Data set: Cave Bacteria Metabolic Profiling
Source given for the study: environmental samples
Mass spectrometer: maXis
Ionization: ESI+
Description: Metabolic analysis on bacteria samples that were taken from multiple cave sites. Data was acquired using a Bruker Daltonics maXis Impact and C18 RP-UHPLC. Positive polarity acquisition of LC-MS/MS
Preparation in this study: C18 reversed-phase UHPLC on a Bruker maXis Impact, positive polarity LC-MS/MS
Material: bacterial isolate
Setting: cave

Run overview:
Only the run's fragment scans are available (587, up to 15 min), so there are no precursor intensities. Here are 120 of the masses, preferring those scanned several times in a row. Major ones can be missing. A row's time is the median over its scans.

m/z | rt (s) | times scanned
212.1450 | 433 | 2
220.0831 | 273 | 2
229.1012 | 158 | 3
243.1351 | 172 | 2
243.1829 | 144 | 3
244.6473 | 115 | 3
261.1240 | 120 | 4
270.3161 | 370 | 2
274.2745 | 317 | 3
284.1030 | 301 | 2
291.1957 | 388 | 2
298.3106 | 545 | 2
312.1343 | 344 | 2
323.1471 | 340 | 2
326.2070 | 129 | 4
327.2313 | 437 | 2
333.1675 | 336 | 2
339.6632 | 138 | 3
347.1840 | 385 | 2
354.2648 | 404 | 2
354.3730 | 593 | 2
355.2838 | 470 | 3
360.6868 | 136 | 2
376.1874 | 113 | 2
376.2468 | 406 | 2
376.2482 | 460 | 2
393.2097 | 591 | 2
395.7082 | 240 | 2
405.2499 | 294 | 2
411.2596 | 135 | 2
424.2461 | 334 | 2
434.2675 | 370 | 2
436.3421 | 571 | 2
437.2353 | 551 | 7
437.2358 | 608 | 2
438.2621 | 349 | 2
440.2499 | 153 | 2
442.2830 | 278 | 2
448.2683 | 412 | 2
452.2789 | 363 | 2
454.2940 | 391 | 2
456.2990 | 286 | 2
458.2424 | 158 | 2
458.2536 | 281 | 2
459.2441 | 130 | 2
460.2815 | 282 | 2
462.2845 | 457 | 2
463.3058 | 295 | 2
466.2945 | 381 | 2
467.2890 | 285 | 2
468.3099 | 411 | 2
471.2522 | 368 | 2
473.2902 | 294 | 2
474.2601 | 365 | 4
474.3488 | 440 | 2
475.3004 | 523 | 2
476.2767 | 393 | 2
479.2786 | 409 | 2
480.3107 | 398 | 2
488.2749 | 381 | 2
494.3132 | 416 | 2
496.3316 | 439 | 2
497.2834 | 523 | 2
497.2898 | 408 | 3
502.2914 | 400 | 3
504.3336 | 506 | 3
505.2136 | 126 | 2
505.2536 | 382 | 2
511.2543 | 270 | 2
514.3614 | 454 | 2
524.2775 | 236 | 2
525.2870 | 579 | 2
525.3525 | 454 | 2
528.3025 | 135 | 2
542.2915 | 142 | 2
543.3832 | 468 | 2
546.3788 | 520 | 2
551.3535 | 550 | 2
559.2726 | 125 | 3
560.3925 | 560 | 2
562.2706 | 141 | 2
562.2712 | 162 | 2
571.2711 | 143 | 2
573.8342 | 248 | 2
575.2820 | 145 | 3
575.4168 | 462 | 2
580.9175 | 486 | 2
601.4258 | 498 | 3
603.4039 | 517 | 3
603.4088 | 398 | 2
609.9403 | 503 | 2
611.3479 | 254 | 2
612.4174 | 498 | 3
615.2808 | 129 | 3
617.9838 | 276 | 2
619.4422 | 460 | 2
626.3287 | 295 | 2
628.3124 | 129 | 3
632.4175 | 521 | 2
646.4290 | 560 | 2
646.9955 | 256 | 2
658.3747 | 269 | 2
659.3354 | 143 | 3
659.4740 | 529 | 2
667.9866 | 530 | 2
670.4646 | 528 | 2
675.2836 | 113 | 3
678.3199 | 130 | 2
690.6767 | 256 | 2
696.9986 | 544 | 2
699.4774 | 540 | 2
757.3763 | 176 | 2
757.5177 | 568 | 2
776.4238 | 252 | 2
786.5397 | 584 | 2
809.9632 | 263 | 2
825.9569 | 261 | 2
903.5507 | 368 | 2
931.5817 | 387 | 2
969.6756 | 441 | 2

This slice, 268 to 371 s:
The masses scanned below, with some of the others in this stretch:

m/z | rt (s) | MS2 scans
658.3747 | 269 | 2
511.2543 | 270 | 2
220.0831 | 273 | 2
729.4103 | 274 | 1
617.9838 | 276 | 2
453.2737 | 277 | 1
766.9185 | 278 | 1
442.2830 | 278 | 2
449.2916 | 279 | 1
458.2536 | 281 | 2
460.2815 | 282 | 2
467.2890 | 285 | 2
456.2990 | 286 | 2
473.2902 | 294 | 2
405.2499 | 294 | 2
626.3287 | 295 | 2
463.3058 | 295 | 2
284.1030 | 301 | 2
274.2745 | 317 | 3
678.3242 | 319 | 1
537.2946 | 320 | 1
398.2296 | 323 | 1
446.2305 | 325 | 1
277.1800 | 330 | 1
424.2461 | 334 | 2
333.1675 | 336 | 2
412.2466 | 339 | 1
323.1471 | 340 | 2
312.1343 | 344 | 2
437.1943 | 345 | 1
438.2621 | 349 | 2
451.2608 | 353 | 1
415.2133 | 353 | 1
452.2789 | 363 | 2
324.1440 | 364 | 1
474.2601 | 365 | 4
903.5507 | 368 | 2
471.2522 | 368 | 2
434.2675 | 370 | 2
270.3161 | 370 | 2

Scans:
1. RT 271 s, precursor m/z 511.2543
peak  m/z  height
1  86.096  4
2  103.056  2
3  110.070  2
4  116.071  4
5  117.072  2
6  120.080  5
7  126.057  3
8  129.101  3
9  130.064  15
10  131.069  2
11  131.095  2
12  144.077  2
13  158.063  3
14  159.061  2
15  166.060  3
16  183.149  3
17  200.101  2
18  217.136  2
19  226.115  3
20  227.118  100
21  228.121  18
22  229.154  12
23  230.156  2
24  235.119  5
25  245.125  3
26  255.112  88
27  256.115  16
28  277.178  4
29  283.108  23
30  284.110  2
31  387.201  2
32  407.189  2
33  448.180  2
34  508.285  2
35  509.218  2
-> C27H35N4O6+; most likely C27H34N4O6 as [M+H]+. No structure assigned.
Annotated peaks:
- 86.096 C5H12N+
- 120.080 C8H10N+
- 130.064 C9H8N+
- 227.118 C14H15N2O+
- 229.154 C11H21N2O3+
- 255.112 C15H15N2O2+
- 283.108 C16H15N2O3+

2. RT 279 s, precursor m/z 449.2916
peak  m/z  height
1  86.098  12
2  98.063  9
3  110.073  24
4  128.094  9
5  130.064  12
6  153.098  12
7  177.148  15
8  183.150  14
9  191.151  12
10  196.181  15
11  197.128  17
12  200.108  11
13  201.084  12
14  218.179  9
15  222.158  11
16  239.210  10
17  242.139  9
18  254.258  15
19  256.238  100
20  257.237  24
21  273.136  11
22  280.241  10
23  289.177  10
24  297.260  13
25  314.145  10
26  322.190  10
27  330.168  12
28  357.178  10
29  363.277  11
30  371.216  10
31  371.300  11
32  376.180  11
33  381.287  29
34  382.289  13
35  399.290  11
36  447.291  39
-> Small ions: 86.098 C5H12N+. No confident formula. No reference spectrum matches.

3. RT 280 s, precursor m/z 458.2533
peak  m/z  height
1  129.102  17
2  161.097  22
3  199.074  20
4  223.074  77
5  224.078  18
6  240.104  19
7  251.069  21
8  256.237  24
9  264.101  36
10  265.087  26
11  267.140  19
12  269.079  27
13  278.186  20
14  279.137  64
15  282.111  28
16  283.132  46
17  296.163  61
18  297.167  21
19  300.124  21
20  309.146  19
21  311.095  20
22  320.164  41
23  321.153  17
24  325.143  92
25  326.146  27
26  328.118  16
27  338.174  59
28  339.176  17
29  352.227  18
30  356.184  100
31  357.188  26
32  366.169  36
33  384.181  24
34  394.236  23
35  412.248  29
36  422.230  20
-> C26H36NO6+; most likely C26H35NO6 as [M+H]+. No structure assigned.
Annotated peaks:
- 161.097 C11H13O+
- 199.074 C13H11O2+
- 223.074 C15H11O2+
- 240.104 C15H14NO2+
- 251.069 C16H11O3+
- 267.140 C18H19O2+
- 269.079 C16H13O4+
- 279.137 C19H19O2+
- 282.111 C17H16NO3+
- 283.132 C18H19O3+
- 296.163 C19H22NO2+
- 300.124 C17H18NO4+
- 309.146 C20H21O3+
- 325.143 C20H21O4+
- 328.118 C18H18NO5+
- 338.174 C21H24NO3+
- 352.227 C23H30NO2+
- 356.184 C21H26NO4+
- 384.181 C22H26NO5+ loss of C4H10O
- 394.236 C25H32NO3+ loss of CH2O2 + H2O
- 412.248 C25H34NO4+ loss of CH2O2
- 422.230 C26H32NO4+ loss of 2 H2O

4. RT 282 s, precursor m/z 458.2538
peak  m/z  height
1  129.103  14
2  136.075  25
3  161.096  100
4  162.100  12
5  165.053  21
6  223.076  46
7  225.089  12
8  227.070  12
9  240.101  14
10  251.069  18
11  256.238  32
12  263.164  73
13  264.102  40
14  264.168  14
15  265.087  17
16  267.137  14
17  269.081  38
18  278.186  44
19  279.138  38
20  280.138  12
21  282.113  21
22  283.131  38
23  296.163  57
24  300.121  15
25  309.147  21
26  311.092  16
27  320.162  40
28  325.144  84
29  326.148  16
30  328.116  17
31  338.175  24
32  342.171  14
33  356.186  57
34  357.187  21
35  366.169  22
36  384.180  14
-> C26H36NO6+; most likely C26H35NO6 as [M+H]+. No structure assigned.
Annotated peaks:
- 136.075 C8H10NO+
- 161.096 C11H13O+
- 165.053 C9H9O3+
- 223.076 C15H11O2+
- 225.089 C15H13O2+
- 227.070 C14H11O3+
- 240.101 C15H14NO2+
- 251.069 C16H11O3+
- 263.164 C16H23O3+
- 267.137 C18H19O2+
- 269.081 C16H13O4+
- 279.138 C19H19O2+
- 282.113 C17H16NO3+
- 283.131 C18H19O3+
- 296.163 C19H22NO2+
- 300.121 C17H18NO4+
- 309.147 C20H21O3+
- 325.144 C20H21O4+
- 328.116 C18H18NO5+
- 338.175 C21H24NO3+
- 342.171 C20H24NO4+
- 356.186 C21H26NO4+
- 384.180 C22H26NO5+ loss of C4H10O

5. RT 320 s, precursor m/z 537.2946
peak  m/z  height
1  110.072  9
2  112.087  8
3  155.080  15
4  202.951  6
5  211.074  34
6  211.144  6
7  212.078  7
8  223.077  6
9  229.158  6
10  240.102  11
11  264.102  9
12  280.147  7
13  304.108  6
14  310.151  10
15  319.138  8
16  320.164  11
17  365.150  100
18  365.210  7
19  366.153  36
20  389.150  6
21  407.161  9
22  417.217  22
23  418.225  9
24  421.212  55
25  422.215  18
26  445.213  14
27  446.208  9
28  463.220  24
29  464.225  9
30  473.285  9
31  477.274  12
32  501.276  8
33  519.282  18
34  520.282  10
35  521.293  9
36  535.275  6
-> Neutral losses: H2O to 519.282, C2H4O2 to 477.274. No confident formula. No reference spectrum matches.

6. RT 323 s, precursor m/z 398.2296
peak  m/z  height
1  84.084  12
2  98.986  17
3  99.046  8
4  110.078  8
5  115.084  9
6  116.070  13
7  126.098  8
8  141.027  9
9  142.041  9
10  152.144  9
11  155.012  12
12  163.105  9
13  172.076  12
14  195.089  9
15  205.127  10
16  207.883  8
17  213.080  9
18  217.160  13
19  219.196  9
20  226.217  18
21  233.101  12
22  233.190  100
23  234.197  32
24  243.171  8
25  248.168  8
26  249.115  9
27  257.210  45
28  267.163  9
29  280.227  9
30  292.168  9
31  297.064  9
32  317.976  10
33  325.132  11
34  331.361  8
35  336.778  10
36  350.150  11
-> lysophosphatidylethanolamine; LPE 12:0; C17H36NO7P; [M+H]+.
Annotated peaks:
- 99.046 C5H7O2+
- 116.070 C5H10NO2+
- 152.144 C10H18N+
- 172.076 C11H10NO+
- 217.160 C15H21O+
- 219.196 C12H27O3+
- 226.217 C14H28NO+
- 233.190 C16H25O+
- 257.210 C15H29O3+
- 292.168 C13H27NO4P+

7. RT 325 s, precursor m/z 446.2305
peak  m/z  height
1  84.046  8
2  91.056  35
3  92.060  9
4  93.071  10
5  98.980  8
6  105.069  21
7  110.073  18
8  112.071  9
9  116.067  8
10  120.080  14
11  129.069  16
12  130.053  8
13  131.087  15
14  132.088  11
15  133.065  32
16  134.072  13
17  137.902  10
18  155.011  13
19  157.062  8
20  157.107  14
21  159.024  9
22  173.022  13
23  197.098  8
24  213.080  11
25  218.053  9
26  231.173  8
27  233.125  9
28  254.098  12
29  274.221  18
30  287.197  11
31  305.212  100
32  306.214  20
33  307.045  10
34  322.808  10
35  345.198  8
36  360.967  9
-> [M+H]+ of LPE 16:4, C21H36NO7P (rule-based lipid annotation).
Annotated peaks:
- 91.056 C7H7+
- 93.071 C7H9+
- 105.069 C8H9+
- 120.080 C8H10N+
- 129.069 C10H9+
- 131.087 C10H11+
- 133.065 C9H9O+
- 157.062 C4H14O4P+
- 197.098 C14H13O+
- 231.173 C16H23O+
- 287.197 C19H27O2+
- 305.212 C19H29O3+

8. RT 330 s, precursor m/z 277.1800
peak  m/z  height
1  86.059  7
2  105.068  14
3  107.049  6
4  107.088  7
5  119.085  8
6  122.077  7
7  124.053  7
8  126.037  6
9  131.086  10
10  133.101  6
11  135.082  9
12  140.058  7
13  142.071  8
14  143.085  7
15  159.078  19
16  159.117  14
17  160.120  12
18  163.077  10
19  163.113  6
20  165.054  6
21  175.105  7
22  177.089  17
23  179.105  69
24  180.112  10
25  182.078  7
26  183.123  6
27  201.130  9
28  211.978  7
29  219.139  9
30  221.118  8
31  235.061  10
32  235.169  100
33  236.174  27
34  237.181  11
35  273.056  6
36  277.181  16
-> C17H25O3+; most likely C17H24O3 as [M+H]+. No structure assigned.
Annotated peaks:
- 105.068 C8H9+
- 107.049 C7H7O+
- 119.085 C9H11+
- 131.086 C10H11+
- 133.101 C10H13+
- 135.082 C9H11O+
- 143.085 C11H11+
- 159.117 C12H15+
- 163.077 C10H11O2+
- 163.113 C11H15O+
- 165.054 C9H9O3+
- 177.089 C11H13O2+
- 179.105 C11H15O2+ loss of C6H10O
- 219.139 C14H19O2+ loss of C3H6O
- 221.118 C13H17O3+ loss of C4H8
- 235.169 C15H23O2+ loss of C2H2O
- 277.181 precursor
Candidates for C17H24O3 [M+H]+, with the chance of each:
- 0.14 C=C1C(C2C(CCC(C)=O)C2(C)C)=CCC1OC(C)=O
- 0.86 other

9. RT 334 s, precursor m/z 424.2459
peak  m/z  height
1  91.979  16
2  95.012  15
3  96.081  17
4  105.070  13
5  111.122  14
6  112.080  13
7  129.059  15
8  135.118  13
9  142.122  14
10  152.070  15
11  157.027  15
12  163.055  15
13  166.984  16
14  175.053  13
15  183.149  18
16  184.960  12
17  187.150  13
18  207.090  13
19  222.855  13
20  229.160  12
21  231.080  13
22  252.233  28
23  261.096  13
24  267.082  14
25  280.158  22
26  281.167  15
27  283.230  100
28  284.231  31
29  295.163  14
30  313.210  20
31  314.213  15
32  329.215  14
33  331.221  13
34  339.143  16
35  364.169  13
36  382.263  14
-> lysophosphatidylethanolamine; LPE 14:1; C19H38NO7P; [M+H]+.
Annotated peaks:
- 95.012 C5H3O2+
- 96.081 C6H10N+
- 105.070 C8H9+
- 135.118 C10H15+
- 142.122 C8H16NO+
- 152.070 C8H10NO2+
- 163.055 C13H7+
- 187.150 C14H19+
- 229.160 C16H21O+
- 252.233 C16H30NO+
- 283.230 C17H31O3+
- 314.213 C13H33NO5P+

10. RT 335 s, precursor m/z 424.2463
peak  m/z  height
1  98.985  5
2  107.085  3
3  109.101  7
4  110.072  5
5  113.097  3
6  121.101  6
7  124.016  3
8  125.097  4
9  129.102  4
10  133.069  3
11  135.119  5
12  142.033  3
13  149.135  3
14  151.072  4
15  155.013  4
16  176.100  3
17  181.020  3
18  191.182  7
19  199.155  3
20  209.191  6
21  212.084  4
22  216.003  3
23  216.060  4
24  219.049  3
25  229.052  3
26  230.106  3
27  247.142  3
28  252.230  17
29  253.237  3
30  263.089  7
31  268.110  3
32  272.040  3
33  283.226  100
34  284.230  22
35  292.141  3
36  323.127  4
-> Level 3: LPE 14:1 | C19H38NO7P | [M+H]+.
Annotated peaks:
- 98.985 H4O4P+
- 109.101 C8H13+
- 121.101 C9H13+
- 125.097 C8H13O+
- 209.191 C14H25O+
- 252.230 C16H30NO+
- 283.226 C17H31O3+

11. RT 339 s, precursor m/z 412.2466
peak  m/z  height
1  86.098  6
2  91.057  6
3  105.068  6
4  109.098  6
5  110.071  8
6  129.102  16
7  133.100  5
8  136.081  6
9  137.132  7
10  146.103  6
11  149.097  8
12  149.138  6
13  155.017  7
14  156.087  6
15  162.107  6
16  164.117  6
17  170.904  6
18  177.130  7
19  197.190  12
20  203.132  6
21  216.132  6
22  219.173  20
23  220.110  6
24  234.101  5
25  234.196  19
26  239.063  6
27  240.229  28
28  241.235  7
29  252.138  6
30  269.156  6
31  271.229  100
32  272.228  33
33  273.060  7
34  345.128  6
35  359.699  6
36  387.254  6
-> lysophosphatidylethanolamine; LPE 13:0; C18H38NO7P; [M+H]+.
Annotated peaks:
- 133.100 C10H13+
- 137.132 C10H17+
- 149.097 C10H13O+
- 197.190 C13H25O+
- 219.173 C15H23O+
- 252.138 C10H23NO4P+
- 271.229 C16H31O3+

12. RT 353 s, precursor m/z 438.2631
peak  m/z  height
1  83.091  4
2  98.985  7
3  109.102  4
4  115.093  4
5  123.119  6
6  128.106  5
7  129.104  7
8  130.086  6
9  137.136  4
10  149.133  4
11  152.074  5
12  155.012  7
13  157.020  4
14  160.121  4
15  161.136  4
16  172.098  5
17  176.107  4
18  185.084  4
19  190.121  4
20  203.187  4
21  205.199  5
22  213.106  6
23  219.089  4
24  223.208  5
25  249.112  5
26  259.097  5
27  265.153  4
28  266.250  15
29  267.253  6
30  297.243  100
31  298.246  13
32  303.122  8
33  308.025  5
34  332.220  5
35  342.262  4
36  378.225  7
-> Level 3: LPE 15:1 | C20H40NO7P | [M+H]+. The chain is known only by its carbons and double bonds.
Annotated peaks:
- 98.985 H4O4P+
- 109.102 C8H13+
- 123.119 C9H15+
- 128.106 C7H14NO+
- 130.086 C6H12NO2+
- 149.133 C11H17+
- 172.098 C8H14NO3+
- 176.107 C11H14NO+
- 190.121 C12H16NO+
- 223.208 C15H27O+
- 259.097 C8H20O7P+
- 266.250 C17H32NO+
- 297.243 C18H33O3+

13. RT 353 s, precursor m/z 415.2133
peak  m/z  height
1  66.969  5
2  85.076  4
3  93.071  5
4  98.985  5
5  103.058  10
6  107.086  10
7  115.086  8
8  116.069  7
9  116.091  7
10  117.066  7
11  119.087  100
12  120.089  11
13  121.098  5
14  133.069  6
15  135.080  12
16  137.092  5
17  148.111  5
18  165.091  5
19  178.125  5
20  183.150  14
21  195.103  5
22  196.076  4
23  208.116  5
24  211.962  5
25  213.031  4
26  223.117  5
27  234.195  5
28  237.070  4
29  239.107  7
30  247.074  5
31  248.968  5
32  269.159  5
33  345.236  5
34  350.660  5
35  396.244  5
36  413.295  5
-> C24H31O6+; most likely C24H30O6 as [M+H]+. No structure assigned.
Annotated peaks:
- 93.071 C7H9+
- 107.086 C8H11+
- 119.087 C9H11+
- 135.080 C9H11O+
- 165.091 C10H13O2+
- 195.103 C11H15O3+
- 223.117 C9H19O6+
- 239.107 C16H15O2+

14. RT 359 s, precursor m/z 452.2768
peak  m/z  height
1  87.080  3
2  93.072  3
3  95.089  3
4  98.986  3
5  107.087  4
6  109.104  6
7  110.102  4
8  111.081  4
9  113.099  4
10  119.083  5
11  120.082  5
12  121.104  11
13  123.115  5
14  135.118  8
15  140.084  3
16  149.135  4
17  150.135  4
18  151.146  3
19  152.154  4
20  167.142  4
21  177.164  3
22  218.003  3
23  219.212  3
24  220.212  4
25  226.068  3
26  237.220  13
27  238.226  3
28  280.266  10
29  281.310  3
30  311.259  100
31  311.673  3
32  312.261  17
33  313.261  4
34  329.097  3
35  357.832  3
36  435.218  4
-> lysophosphatidylethanolamine; LPE 16:1; C21H42NO7P; [M+H]+.
Annotated peaks:
- 107.087 C8H11+
- 111.081 C7H11O+
- 120.082 C8H10N+
- 123.115 C9H15+
- 135.118 C10H15+
- 237.220 C16H29O+
- 280.266 C18H34NO+
- 311.259 C19H35O3+

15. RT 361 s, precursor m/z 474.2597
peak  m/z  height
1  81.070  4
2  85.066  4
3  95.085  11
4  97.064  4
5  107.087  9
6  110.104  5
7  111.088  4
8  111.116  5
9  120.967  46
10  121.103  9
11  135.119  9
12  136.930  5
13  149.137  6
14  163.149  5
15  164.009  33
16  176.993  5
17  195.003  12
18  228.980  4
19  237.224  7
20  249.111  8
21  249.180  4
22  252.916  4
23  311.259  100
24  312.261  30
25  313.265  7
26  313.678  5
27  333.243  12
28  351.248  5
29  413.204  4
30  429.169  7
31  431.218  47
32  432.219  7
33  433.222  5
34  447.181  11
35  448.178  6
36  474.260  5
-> Elutes with scan 14, and the two masses fit one molecule, C21H42NO7P, as [M+H]+ there and [M+Na]+ here. So this ion is probably C21H42NNaO7P+.
Annotated peaks:
- 81.070 C6H9+
- 107.087 C8H11+
- 111.116 C8H15+
- 121.103 C9H13+
- 163.149 C12H19+
- 195.003 C3H9NaO6P+
- 237.224 C16H29O+
- 351.248 C19H36NaO4+
- 431.218 C19H37NaO7P+ loss of C2H5N
- 474.260 precursor

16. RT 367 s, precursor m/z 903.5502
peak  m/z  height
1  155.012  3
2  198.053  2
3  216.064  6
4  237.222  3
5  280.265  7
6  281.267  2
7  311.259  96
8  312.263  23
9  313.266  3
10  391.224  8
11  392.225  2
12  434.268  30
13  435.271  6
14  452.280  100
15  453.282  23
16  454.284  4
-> Appears at about the same time as scan 14, and together they fit one molecule, C21H42NO7P, as [M+H]+ there and [2M+H]+ here. That would make the ion C42H85N2O14P2+.
Annotated peaks:
- 280.265 C18H34NO+

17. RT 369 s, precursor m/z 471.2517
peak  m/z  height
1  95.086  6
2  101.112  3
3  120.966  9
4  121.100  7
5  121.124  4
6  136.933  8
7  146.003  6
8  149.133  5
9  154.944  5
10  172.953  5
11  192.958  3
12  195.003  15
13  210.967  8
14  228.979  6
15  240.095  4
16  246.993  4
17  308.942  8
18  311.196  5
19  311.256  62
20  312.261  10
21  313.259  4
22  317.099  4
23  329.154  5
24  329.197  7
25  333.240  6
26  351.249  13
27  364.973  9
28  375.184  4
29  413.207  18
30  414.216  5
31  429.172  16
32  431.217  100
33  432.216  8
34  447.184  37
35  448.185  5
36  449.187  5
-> Tentative composition C22H41NaO7P+. Another ion of the same compound would help confirm this.
Annotated peaks:
- 95.086 C7H11+
- 149.133 C11H17+

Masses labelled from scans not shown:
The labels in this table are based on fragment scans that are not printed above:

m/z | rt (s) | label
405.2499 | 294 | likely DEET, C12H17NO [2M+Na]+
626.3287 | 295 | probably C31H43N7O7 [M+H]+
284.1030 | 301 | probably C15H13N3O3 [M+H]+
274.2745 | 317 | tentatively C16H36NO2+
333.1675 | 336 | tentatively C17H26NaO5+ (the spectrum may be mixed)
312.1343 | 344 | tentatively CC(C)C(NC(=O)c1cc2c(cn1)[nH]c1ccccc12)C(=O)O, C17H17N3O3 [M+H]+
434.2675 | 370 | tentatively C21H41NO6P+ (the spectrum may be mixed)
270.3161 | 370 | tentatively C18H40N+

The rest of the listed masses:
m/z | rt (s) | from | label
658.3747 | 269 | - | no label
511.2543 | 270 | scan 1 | probably C27H34N4O6 [M+H]+
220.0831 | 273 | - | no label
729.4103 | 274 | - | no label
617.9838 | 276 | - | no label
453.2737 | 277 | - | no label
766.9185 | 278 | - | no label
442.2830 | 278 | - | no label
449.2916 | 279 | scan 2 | no label
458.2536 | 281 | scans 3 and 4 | probably C26H35NO6 [M+H]+
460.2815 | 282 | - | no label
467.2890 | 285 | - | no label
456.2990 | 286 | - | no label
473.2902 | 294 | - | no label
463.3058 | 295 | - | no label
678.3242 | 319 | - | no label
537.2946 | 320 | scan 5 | no label
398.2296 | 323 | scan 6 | LPE 12:0, C17H36NO7P [M+H]+
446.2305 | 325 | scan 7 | LPE 16:4, C21H36NO7P [M+H]+
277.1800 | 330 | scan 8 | probably C17H24O3 [M+H]+
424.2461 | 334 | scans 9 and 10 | LPE 14:1, C19H38NO7P [M+H]+
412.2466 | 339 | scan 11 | LPE 13:0, C18H38NO7P [M+H]+
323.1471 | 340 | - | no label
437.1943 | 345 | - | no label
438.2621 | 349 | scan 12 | LPE 15:1, C20H40NO7P [M+H]+
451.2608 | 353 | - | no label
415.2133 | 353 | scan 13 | probably C24H30O6 [M+H]+
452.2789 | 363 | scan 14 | LPE 16:1, C21H42NO7P [M+H]+
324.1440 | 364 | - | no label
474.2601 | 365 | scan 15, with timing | probably [M+Na]+ of the molecule that gives 452.2789 (LPE 16:1)
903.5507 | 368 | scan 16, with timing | probably [2M+H]+ of the molecule that gives 452.2789 (LPE 16:1)
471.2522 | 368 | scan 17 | tentatively C22H41NaO7P+

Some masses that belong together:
- At 363 s, 3 masses probably come from one molecule, LPE 16:1 (C21H42NO7P): 452.2789 [M+H]+, 474.2601 [M+Na]+ and 903.5507 [2M+H]+.